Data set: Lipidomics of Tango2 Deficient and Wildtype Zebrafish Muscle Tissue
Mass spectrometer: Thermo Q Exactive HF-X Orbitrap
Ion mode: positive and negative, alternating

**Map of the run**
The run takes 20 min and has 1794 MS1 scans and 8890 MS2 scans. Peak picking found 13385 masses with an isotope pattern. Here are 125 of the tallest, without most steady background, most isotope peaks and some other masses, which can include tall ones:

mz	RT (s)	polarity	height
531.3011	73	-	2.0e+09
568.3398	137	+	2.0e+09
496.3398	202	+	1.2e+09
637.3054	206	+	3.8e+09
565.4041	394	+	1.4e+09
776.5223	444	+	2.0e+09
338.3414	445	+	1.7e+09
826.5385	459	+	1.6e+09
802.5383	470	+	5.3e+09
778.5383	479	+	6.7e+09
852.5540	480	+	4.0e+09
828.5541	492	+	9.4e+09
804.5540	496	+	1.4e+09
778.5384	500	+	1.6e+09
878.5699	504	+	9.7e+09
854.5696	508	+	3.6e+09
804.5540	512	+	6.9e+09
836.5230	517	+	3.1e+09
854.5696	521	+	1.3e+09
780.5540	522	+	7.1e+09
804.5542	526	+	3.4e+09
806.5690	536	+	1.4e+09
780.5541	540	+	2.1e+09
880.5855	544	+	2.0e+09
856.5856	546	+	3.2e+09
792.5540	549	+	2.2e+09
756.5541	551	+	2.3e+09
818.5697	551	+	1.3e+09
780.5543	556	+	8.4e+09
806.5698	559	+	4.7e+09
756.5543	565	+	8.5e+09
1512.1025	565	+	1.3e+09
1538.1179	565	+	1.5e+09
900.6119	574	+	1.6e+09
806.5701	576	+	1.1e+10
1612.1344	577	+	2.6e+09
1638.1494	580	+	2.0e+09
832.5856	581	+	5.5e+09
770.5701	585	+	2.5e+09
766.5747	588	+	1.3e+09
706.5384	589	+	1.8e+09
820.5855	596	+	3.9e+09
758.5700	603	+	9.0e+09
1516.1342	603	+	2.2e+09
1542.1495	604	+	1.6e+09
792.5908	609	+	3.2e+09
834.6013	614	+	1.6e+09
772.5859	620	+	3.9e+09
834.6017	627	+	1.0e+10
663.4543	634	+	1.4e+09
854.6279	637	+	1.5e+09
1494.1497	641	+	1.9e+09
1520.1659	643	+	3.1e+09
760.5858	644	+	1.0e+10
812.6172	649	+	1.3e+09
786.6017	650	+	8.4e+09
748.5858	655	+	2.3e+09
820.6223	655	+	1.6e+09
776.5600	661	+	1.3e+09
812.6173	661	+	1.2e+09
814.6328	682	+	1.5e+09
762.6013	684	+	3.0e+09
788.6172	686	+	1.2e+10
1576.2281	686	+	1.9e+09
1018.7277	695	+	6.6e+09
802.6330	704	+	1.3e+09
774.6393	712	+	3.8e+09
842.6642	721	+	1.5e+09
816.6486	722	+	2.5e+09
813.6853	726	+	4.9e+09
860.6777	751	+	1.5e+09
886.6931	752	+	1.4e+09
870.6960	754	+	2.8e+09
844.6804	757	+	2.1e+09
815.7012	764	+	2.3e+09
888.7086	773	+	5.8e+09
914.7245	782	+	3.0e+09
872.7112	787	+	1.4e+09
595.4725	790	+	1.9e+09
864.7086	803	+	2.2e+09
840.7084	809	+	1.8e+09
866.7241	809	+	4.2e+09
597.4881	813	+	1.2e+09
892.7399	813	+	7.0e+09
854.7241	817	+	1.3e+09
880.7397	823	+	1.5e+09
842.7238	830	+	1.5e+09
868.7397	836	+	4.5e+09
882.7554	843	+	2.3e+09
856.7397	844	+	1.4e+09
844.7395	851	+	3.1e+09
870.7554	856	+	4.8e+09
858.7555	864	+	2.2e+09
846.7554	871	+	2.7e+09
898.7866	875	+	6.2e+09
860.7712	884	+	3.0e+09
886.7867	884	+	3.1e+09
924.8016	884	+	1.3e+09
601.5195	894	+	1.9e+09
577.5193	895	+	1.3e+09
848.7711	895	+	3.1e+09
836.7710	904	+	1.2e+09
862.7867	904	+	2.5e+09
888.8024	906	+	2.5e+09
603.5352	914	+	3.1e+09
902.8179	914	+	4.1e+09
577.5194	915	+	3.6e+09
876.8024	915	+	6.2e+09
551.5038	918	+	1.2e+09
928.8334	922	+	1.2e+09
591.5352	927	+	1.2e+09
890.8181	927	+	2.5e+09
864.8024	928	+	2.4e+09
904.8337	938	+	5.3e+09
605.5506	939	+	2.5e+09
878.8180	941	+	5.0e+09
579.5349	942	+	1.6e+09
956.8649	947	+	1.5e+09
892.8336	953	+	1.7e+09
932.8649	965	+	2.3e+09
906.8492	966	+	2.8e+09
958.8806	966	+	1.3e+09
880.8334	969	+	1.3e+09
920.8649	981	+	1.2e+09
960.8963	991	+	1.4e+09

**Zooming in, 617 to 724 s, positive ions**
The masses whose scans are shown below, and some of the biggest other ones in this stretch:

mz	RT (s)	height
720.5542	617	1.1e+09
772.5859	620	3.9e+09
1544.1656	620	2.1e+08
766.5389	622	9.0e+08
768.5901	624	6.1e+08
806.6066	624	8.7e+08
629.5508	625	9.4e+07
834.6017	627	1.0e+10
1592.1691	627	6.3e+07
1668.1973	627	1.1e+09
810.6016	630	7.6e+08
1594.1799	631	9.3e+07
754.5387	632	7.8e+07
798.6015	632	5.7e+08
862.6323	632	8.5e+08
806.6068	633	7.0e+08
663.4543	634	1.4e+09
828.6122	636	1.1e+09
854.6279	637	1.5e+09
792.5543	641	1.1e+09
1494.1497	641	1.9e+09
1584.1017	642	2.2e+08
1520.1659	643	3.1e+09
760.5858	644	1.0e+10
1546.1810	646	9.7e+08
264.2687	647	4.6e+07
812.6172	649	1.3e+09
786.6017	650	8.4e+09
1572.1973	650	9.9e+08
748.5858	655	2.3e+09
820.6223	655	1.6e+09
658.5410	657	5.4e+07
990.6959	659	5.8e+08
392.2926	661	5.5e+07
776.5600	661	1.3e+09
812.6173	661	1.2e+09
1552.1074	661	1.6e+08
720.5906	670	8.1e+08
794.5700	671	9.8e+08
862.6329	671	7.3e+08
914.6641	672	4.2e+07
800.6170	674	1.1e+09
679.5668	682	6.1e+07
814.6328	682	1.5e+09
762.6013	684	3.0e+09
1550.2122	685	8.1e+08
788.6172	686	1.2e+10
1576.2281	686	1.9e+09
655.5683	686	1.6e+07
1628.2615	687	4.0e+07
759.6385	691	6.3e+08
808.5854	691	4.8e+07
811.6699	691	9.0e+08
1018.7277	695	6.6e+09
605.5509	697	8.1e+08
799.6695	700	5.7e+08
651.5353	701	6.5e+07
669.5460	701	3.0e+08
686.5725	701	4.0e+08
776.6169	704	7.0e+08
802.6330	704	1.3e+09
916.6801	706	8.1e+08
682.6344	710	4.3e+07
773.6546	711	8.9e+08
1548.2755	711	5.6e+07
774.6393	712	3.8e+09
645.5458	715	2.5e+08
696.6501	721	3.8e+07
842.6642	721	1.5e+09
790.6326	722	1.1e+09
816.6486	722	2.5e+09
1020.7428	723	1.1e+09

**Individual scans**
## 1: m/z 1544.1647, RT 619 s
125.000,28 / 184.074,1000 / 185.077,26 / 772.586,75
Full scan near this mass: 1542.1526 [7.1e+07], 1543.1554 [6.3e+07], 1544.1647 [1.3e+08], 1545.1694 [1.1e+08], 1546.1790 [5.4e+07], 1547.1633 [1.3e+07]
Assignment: Ion formula probably C86H165N2O16P2+.
Peaks:
- 184.074 C5H15NO4P+

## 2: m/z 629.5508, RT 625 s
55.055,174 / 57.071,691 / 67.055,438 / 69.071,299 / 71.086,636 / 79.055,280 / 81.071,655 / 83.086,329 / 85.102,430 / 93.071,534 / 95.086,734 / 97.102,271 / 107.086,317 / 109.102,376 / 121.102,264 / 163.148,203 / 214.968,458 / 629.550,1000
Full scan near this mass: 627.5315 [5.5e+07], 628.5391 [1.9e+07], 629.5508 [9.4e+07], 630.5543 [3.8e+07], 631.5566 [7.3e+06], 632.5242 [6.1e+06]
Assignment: Ion formula probably C41H73O4+.
Peaks:
- 55.055 C4H7+
- 57.071 C4H9+
- 67.055 C5H7+
- 69.071 C5H9+
- 71.086 C5H11+
- 79.055 C6H7+
- 81.071 C6H9+
- 83.086 C6H11+
- 85.102 C6H13+
- 93.071 C7H9+
- 95.086 C7H11+
- 97.102 C7H13+
- 107.086 C8H11+
- 109.102 C8H13+
- 121.102 C9H13+
- 163.148 C12H19+
- 629.550 C41H73O4+ precursor

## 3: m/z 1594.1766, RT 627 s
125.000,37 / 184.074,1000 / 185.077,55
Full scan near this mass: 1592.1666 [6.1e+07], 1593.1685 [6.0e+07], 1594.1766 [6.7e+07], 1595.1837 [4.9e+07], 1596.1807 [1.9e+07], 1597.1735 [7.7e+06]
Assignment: Likely the lipid PC 36:2 (C44H84NO8P, [2M+Na]+). Another ion of the same compound would help confirm this.

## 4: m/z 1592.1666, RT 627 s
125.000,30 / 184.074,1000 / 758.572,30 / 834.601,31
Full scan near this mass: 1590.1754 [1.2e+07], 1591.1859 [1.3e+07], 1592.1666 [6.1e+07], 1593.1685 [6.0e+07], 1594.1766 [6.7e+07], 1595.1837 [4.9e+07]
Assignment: Ion formula probably C90H165N2O16P2+.
Peaks:
- 184.074 C5H15NO4P+

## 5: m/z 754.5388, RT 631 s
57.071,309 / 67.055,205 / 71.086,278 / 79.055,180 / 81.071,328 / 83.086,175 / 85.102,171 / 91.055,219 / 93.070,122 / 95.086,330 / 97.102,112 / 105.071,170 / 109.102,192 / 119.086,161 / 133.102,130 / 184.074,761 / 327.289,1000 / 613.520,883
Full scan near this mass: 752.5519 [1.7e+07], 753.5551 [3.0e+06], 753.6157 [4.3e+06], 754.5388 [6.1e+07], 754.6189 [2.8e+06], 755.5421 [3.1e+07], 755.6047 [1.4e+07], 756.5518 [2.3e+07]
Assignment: Composition C42H77NO8P+; not identified further. Class: Glycerophospholipids.
Peaks:
- 57.071 C4H9+
- 67.055 C5H7+
- 71.086 C5H11+
- 79.055 C6H7+
- 81.071 C6H9+
- 83.086 C6H11+
- 85.102 C6H13+
- 91.055 C7H7+
- 93.070 C7H9+
- 95.086 C7H11+
- 97.102 C7H13+
- 105.071 C8H9+
- 109.102 C8H13+
- 119.086 C9H11+
- 133.102 C10H13+
- 184.074 C5H15NO4P+
- 613.520 C40H69O4+

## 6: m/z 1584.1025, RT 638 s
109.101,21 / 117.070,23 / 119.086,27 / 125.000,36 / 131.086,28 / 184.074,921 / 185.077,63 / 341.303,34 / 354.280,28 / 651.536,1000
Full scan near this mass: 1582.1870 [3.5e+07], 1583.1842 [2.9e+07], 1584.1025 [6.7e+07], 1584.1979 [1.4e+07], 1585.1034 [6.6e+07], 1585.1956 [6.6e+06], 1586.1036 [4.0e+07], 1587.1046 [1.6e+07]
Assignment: Ion formula probably C90H157N2O16P2+. Another ion of the same compound would help confirm this. Much of the strong signal is not assigned to this ion.

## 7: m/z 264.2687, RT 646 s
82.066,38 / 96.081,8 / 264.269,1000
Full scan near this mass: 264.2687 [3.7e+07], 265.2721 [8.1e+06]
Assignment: Composition C18H34N+; not identified further.
Peaks:
- 82.066 C5H8N+
- 96.081 C6H10N+
- 264.269 C18H34N+ precursor

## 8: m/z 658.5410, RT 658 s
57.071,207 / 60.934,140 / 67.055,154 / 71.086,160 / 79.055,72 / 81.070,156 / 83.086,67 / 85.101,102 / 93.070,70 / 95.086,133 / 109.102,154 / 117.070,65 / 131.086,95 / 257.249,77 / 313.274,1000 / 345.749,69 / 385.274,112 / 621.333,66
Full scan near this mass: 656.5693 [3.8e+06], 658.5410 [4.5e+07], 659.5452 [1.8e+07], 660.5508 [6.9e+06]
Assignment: Composition C41H72NO5+; not identified further.

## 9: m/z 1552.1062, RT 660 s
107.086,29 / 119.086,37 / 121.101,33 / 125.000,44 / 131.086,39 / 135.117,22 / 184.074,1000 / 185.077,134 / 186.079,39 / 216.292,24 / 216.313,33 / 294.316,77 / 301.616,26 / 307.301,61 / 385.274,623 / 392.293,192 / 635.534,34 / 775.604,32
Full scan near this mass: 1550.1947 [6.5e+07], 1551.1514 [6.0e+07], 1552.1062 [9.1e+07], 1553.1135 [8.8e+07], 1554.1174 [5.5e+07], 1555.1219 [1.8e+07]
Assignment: Likely the lipid PE O-40:7 (C45H78NO7P, [2M+H]+). Another ion of the same compound would help confirm this.
Peaks:
- 125.000 C2H6O4P+
- 184.074 C5H15NO4P+
- 294.316 C20H40N+
- 307.301 C21H39O+
- 392.293 C20H43NO4P+

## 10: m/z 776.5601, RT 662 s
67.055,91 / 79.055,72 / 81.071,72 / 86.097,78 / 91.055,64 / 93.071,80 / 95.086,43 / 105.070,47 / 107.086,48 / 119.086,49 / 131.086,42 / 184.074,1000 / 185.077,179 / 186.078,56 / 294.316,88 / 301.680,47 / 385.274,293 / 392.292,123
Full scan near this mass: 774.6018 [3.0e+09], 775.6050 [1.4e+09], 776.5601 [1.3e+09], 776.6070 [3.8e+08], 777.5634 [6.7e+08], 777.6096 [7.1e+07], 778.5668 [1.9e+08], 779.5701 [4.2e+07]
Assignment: Elutes with scan 9, and together they fit one molecule, C45H78NO7P, as [2M+H]+ there and [M+H]+ here. So this ion is probably C45H79NO7P+.
Peaks:
- 67.055 C5H7+
- 79.055 C6H7+
- 81.071 C6H9+
- 86.097 C5H12N+
- 91.055 C7H7+
- 93.071 C7H9+
- 95.086 C7H11+
- 105.070 C8H9+
- 107.086 C8H11+
- 119.086 C9H11+
- 131.086 C10H11+
- 184.074 C5H15NO4P+
- 294.316 C20H40N+

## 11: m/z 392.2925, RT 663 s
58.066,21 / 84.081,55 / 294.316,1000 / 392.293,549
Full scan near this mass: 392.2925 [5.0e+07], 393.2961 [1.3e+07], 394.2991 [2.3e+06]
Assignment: Appears at about the same time as scan 9, whose fragments include this mass, so it may be a piece formed before the scan. From this scan alone: Ion formula probably C20H43NO4P+. Possibly formed in the source.
Peaks:
- 84.081 C5H10N+
- 294.316 C20H40N+ (H3PO4 lost)
- 392.293 C20H43NO4P+ precursor

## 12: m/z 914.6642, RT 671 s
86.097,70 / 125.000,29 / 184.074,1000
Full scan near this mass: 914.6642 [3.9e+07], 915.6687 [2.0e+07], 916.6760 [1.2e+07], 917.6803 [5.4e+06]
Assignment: C54H93NO8P+; most likely C54H92NO8P as [M+H]+. No structure assigned. Class: Glycerophospholipids.
Peaks:
- 86.097 C5H12N+
- 184.074 C5H15NO4P+

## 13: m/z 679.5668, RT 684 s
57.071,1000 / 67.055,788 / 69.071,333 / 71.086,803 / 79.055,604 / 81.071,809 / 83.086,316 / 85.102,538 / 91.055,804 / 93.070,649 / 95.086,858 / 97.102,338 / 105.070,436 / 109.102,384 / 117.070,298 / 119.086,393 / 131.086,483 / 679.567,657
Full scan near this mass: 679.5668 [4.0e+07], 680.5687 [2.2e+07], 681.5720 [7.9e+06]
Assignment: C45H75O4+; most likely C45H76O5 as [M+H-H2O]+. No structure assigned.
Peaks:
- 57.071 C4H9+
- 67.055 C5H7+
- 69.071 C5H9+
- 71.086 C5H11+
- 79.055 C6H7+
- 81.071 C6H9+
- 83.086 C6H11+
- 85.102 C6H13+
- 91.055 C7H7+
- 93.070 C7H9+
- 95.086 C7H11+
- 97.102 C7H13+
- 105.070 C8H9+
- 109.102 C8H13+
- 117.070 C9H9+
- 119.086 C9H11+
- 131.086 C10H11+
- 679.567 C45H75O4+ precursor

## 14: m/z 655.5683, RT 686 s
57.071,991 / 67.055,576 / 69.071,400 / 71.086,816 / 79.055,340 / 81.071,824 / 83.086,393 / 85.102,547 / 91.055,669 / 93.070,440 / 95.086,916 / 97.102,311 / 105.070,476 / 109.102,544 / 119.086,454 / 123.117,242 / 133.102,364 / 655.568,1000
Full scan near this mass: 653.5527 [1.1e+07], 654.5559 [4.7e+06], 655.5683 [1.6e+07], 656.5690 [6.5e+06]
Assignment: Ion formula probably C43H75O4+.
Peaks:
- 57.071 C4H9+
- 67.055 C5H7+
- 69.071 C5H9+
- 71.086 C5H11+
- 79.055 C6H7+
- 81.071 C6H9+
- 83.086 C6H11+
- 85.102 C6H13+
- 91.055 C7H7+
- 93.070 C7H9+
- 95.086 C7H11+
- 97.102 C7H13+
- 105.070 C8H9+
- 109.102 C8H13+
- 119.086 C9H11+
- 123.117 C9H15+
- 133.102 C10H13+
- 655.568 C43H75O4+ precursor

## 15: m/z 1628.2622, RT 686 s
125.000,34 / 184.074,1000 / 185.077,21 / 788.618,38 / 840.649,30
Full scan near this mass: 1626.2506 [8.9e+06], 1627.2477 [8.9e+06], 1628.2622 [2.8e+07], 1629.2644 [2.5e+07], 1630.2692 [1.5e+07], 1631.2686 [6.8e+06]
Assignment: Likely the lipid PC 38:2 (C46H88NO8P, [2M+H]+). Another ion of the same compound would help confirm this.
Peaks:
- 184.074 C5H15NO4P+

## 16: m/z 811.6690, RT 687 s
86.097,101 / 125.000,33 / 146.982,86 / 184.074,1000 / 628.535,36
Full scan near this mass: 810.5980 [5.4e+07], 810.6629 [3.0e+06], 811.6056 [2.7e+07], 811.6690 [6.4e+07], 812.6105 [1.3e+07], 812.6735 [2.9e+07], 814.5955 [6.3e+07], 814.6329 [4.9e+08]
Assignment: Likely the lipid SM 42:3;O2 (C47H91N2O6P, [M+H]+).
Peaks:
- 86.097 C5H12N+
- 184.074 C5H15NO4P+

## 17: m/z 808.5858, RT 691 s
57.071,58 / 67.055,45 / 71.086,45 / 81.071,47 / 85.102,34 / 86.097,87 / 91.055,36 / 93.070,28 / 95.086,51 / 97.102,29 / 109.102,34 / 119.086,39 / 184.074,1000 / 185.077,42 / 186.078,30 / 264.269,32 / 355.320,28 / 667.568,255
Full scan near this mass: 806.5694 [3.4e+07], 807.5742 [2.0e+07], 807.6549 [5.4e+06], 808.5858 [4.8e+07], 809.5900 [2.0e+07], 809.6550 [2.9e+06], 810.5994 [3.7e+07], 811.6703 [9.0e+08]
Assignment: Composition C46H83NO8P+; not identified further. Class: Glycerophospholipids. A better scan would help confirm this.
Peaks:
- 57.071 C4H9+
- 67.055 C5H7+
- 71.086 C5H11+
- 81.071 C6H9+
- 86.097 C5H12N+
- 95.086 C7H11+
- 184.074 C5H15NO4P+

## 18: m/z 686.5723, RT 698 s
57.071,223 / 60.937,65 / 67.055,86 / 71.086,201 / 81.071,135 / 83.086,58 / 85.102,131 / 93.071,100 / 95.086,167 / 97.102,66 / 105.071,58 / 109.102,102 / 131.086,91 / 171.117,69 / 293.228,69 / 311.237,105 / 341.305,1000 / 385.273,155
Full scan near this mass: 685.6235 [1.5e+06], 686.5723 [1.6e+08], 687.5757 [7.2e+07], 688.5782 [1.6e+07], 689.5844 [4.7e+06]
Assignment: Ion formula probably C43H76NO5+.
Peaks:
- 57.071 C4H9+
- 67.055 C5H7+
- 71.086 C5H11+
- 81.071 C6H9+
- 83.086 C6H11+
- 85.102 C6H13+
- 93.071 C7H9+
- 95.086 C7H11+
- 97.102 C7H13+
- 105.071 C8H9+
- 109.102 C8H13+
- 131.086 C10H11+
- 171.117 C13H15+
- 293.228 C22H29+
- 341.305 C21H41O3+

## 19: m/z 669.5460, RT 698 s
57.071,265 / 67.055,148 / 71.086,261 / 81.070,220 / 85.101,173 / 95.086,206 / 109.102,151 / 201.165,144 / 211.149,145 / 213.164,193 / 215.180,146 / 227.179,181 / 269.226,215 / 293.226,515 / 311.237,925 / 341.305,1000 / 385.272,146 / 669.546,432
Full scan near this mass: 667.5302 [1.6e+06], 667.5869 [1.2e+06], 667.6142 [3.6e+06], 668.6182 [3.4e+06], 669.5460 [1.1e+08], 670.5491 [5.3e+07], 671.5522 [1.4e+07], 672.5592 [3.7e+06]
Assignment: Ion formula probably C43H73O5+.
Peaks:
- 57.071 C4H9+
- 67.055 C5H7+
- 71.086 C5H11+
- 81.070 C6H9+
- 85.101 C6H13+
- 95.086 C7H11+
- 109.102 C8H13+
- 201.165 C15H21+
- 211.149 C16H19+
- 213.164 C16H21+
- 215.180 C16H23+
- 311.237 C22H31O+
- 341.305 C21H41O3+
- 669.546 C43H73O5+ precursor

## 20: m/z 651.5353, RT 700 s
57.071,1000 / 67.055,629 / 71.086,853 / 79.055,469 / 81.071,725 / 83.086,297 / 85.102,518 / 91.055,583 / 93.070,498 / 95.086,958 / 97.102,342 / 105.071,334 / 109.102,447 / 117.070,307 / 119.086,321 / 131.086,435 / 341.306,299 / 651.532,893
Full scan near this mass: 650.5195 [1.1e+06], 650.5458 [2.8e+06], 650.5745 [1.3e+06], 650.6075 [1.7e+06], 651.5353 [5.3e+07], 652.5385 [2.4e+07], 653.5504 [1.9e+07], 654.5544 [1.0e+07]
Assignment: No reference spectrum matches. Tentative formulas, best first: C43H71O4+, score 0.85. If C43H71O4+: peaks explained: 341.306 C21H41O3+, 131.086 C10H11+, 119.086 C9H11+, 117.070 C9H9+, 109.102 C8H13+, 105.071 C8H9+, 97.102 C7H13+, 95.086 C7H11+, 93.070 C7H9+, 91.055 C7H7+, 85.102 C6H13+, 83.086 C6H11+, 81.071 C6H9+, 79.055 C6H7+, 71.086 C5H11+, 67.055 C5H7+, 57.071 C4H9+.

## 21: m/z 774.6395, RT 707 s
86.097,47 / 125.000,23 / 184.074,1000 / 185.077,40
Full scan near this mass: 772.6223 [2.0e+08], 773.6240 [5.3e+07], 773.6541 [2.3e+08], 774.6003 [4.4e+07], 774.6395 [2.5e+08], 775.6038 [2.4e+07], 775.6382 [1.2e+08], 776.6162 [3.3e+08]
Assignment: ether phosphatidylcholine; PC O-36:1; C44H88NO7P; [M+H]+. Sum composition; the individual chains are not resolved.
Peaks:
- 86.097 C5H12N+
- 184.074 C5H15NO4P+

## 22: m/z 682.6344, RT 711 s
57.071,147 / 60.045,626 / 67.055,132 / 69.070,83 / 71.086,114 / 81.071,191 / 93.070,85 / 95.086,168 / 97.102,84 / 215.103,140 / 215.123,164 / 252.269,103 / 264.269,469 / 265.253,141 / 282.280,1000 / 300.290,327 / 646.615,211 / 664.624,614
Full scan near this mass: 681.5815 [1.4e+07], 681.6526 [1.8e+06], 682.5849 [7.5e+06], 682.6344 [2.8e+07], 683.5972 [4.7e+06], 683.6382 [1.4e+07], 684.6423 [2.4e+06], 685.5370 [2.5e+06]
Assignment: A weak lead: Cer 42:1;O4, C42H83NO5, [M+H]+.
Peaks:
- 57.071 C4H9+
- 60.045 C2H6NO+
- 67.055 C5H7+
- 69.070 C5H9+
- 71.086 C5H11+
- 81.071 C6H9+
- 93.070 C7H9+
- 95.086 C7H11+
- 97.102 C7H13+
- 252.269 C17H34N+
- 264.269 C18H34N+
- 282.280 C18H36NO+
- 300.290 C18H38NO2+
- 646.615 C42H80NO3+ (2 H2O lost)
- 664.624 C42H82NO4+ (H2O lost)

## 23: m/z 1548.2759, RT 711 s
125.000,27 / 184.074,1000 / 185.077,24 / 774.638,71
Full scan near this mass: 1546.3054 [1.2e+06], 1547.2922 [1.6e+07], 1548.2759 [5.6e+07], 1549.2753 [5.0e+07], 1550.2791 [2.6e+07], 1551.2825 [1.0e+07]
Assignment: Elutes with scan 21, and together they fit one molecule, C44H88NO7P, as [M+H]+ there and [2M+H]+ here. A weak lead: PC O-36:1, C44H88NO7P, [2M+H]+. Another ion of the same compound would help confirm this.
Peaks:
- 184.074 C5H15NO4P+

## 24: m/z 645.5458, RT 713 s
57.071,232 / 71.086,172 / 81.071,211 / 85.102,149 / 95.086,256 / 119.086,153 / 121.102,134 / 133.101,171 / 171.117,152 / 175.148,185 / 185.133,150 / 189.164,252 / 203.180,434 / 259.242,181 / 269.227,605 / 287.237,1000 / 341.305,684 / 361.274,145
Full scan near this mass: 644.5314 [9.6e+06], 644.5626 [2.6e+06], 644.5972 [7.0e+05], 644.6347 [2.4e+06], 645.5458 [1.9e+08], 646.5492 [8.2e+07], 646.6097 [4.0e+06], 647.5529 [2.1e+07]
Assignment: C41H73O5+; most likely C41H72O5 as [M+H]+. No structure assigned. Class: Glycerolipids.
Peaks:
- 57.071 C4H9+
- 71.086 C5H11+
- 81.071 C6H9+
- 85.102 C6H13+
- 95.086 C7H11+
- 119.086 C9H11+
- 121.102 C9H13+
- 133.101 C10H13+
- 171.117 C13H15+
- 175.148 C13H19+
- 185.133 C14H17+
- 189.164 C14H21+
- 203.180 C15H23+
- 269.227 C20H29+
- 287.237 C20H31O+
- 341.305 C21H41O3+
- 361.274 C23H37O3+

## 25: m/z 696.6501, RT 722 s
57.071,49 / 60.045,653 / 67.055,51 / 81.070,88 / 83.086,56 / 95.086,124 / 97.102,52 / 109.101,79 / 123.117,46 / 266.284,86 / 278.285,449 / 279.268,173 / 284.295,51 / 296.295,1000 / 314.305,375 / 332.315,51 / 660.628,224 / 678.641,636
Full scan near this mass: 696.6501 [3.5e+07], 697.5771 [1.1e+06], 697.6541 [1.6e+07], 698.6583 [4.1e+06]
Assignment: C43H86NO5+; most likely C43H85NO5 as [M+H]+. No structure assigned. Class: Sphingolipids.
Peaks:
- 57.071 C4H9+
- 60.045 C2H6NO+
- 67.055 C5H7+
- 81.070 C6H9+
- 83.086 C6H11+
- 95.086 C7H11+
- 97.102 C7H13+
- 109.101 C8H13+
- 123.117 C9H15+
- 266.284 C18H36N+
- 278.285 C19H36N+
- 284.295 C18H38NO+
- 296.295 C19H38NO+
- 678.641 C43H84NO4+ (H2O lost)

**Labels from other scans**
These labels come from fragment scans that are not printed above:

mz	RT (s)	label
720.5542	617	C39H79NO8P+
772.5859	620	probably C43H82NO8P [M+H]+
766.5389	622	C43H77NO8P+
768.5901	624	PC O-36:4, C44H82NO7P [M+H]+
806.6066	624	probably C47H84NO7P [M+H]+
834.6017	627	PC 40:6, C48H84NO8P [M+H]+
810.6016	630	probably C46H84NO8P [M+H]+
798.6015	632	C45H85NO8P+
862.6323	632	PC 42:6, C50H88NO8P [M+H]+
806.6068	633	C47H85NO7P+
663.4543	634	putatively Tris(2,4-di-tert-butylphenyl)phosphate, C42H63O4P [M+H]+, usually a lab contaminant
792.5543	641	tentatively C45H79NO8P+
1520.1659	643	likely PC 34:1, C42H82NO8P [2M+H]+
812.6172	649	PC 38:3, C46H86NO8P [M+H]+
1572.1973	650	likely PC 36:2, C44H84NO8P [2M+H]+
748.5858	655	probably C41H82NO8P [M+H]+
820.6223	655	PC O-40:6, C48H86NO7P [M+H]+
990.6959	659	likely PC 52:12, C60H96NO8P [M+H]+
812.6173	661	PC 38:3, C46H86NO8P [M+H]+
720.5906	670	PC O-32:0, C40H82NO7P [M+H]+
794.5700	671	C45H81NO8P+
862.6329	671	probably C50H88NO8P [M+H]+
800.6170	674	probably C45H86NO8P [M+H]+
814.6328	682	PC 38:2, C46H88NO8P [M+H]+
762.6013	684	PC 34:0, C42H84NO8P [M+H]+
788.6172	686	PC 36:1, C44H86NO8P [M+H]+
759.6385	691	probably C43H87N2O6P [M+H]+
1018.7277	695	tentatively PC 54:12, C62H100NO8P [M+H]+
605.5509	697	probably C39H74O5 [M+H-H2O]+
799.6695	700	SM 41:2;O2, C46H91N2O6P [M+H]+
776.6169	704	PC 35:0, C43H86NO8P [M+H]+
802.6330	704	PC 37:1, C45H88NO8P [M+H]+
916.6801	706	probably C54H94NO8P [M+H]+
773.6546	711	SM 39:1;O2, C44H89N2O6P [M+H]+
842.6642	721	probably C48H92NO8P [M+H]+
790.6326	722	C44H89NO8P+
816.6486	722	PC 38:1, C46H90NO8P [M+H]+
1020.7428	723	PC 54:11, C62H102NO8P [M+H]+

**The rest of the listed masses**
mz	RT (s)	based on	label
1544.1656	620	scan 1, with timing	probably [2M+H]+ of the molecule that gives 772.5859 (C43H82NO8P)
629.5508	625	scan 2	tentatively C41H73O4+
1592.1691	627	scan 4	tentatively C90H165N2O16P2+
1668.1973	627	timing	probably [2M+H]+ of the molecule that gives 834.6017 (PC 40:6)
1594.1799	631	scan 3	likely PC 36:2, C44H84NO8P [2M+Na]+
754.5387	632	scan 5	C42H77NO8P+
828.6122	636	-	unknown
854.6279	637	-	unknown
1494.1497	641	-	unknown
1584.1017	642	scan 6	tentatively C90H157N2O16P2+ (the spectrum may be mixed)
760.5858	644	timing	probably [M+H]+ of the molecule that gives 1520.1659 (likely PC 34:1)
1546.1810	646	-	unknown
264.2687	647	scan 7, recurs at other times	C18H34N+ (perhaps background, or a peak's tail)
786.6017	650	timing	probably [M+H]+ of the molecule that gives 1572.1973 (likely PC 36:2)
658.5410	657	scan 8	probably C41H72NO5+
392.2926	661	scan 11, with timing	C20H43NO4P+, probably an in-source fragment of the molecule that gives 1552.1074 (likely PE O-40:7)
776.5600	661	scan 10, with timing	probably [M+H]+ of the molecule that gives 1552.1074 (likely PE O-40:7)
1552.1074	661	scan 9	likely PE O-40:7, C45H78NO7P [2M+H]+
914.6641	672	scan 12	probably C54H92NO8P [M+H]+
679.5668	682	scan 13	probably C45H76O5 [M+H-H2O]+
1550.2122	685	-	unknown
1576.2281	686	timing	probably [2M+H]+ of the molecule that gives 788.6172 (PC 36:1)
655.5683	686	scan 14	tentatively C43H75O4+
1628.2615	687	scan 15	likely PC 38:2, C46H88NO8P [2M+H]+
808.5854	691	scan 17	probably C46H83NO8P+
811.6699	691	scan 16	likely SM 42:3;O2, C47H91N2O6P [M+H]+
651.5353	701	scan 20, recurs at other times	unknown (perhaps background, or a peak's tail)
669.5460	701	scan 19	tentatively C43H73O5+
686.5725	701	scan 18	tentatively C43H76NO5+
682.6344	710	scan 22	tentatively Cer 42:1;O4, C42H83NO5 [M+H]+
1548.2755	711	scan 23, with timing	probably [2M+H]+ of the molecule that gives 774.6393 (PC O-36:1)
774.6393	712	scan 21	PC O-36:1, C44H88NO7P [M+H]+
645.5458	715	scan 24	probably C41H72O5 [M+H]+
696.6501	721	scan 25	probably C43H85NO5 [M+H]+

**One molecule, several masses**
- At 620 s, 2 masses probably come from one molecule, C43H82NO8P: 772.5859 [M+H]+ and 1544.1656 [2M+H]+.
- At 627 s, 2 masses probably come from one molecule, PC 40:6 (C48H84NO8P): 834.6017 [M+H]+ and 1668.1973 [2M+H]+.
- At 643 s, 2 masses probably come from one molecule, likely PC 34:1 (C42H82NO8P): 1520.1659 [2M+H]+ and 760.5858 [M+H]+.
- At 650 s, 2 masses probably come from one molecule, likely PC 36:2 (C44H84NO8P): 1572.1973 [2M+H]+ and 786.6017 [M+H]+.
- At 661 s, 3 masses probably come from one molecule, likely PE O-40:7 (C45H78NO7P): 1552.1074 [2M+H]+, 776.5600 [M+H]+ and 392.2926 fragment.
- At 686 s, 2 masses probably come from one molecule, PC 36:1 (C44H86NO8P): 788.6172 [M+H]+ and 1576.2281 [2M+H]+.
- At 712 s, 2 masses probably come from one molecule, PC O-36:1 (C44H88NO7P): 774.6393 [M+H]+ and 1548.2755 [2M+H]+.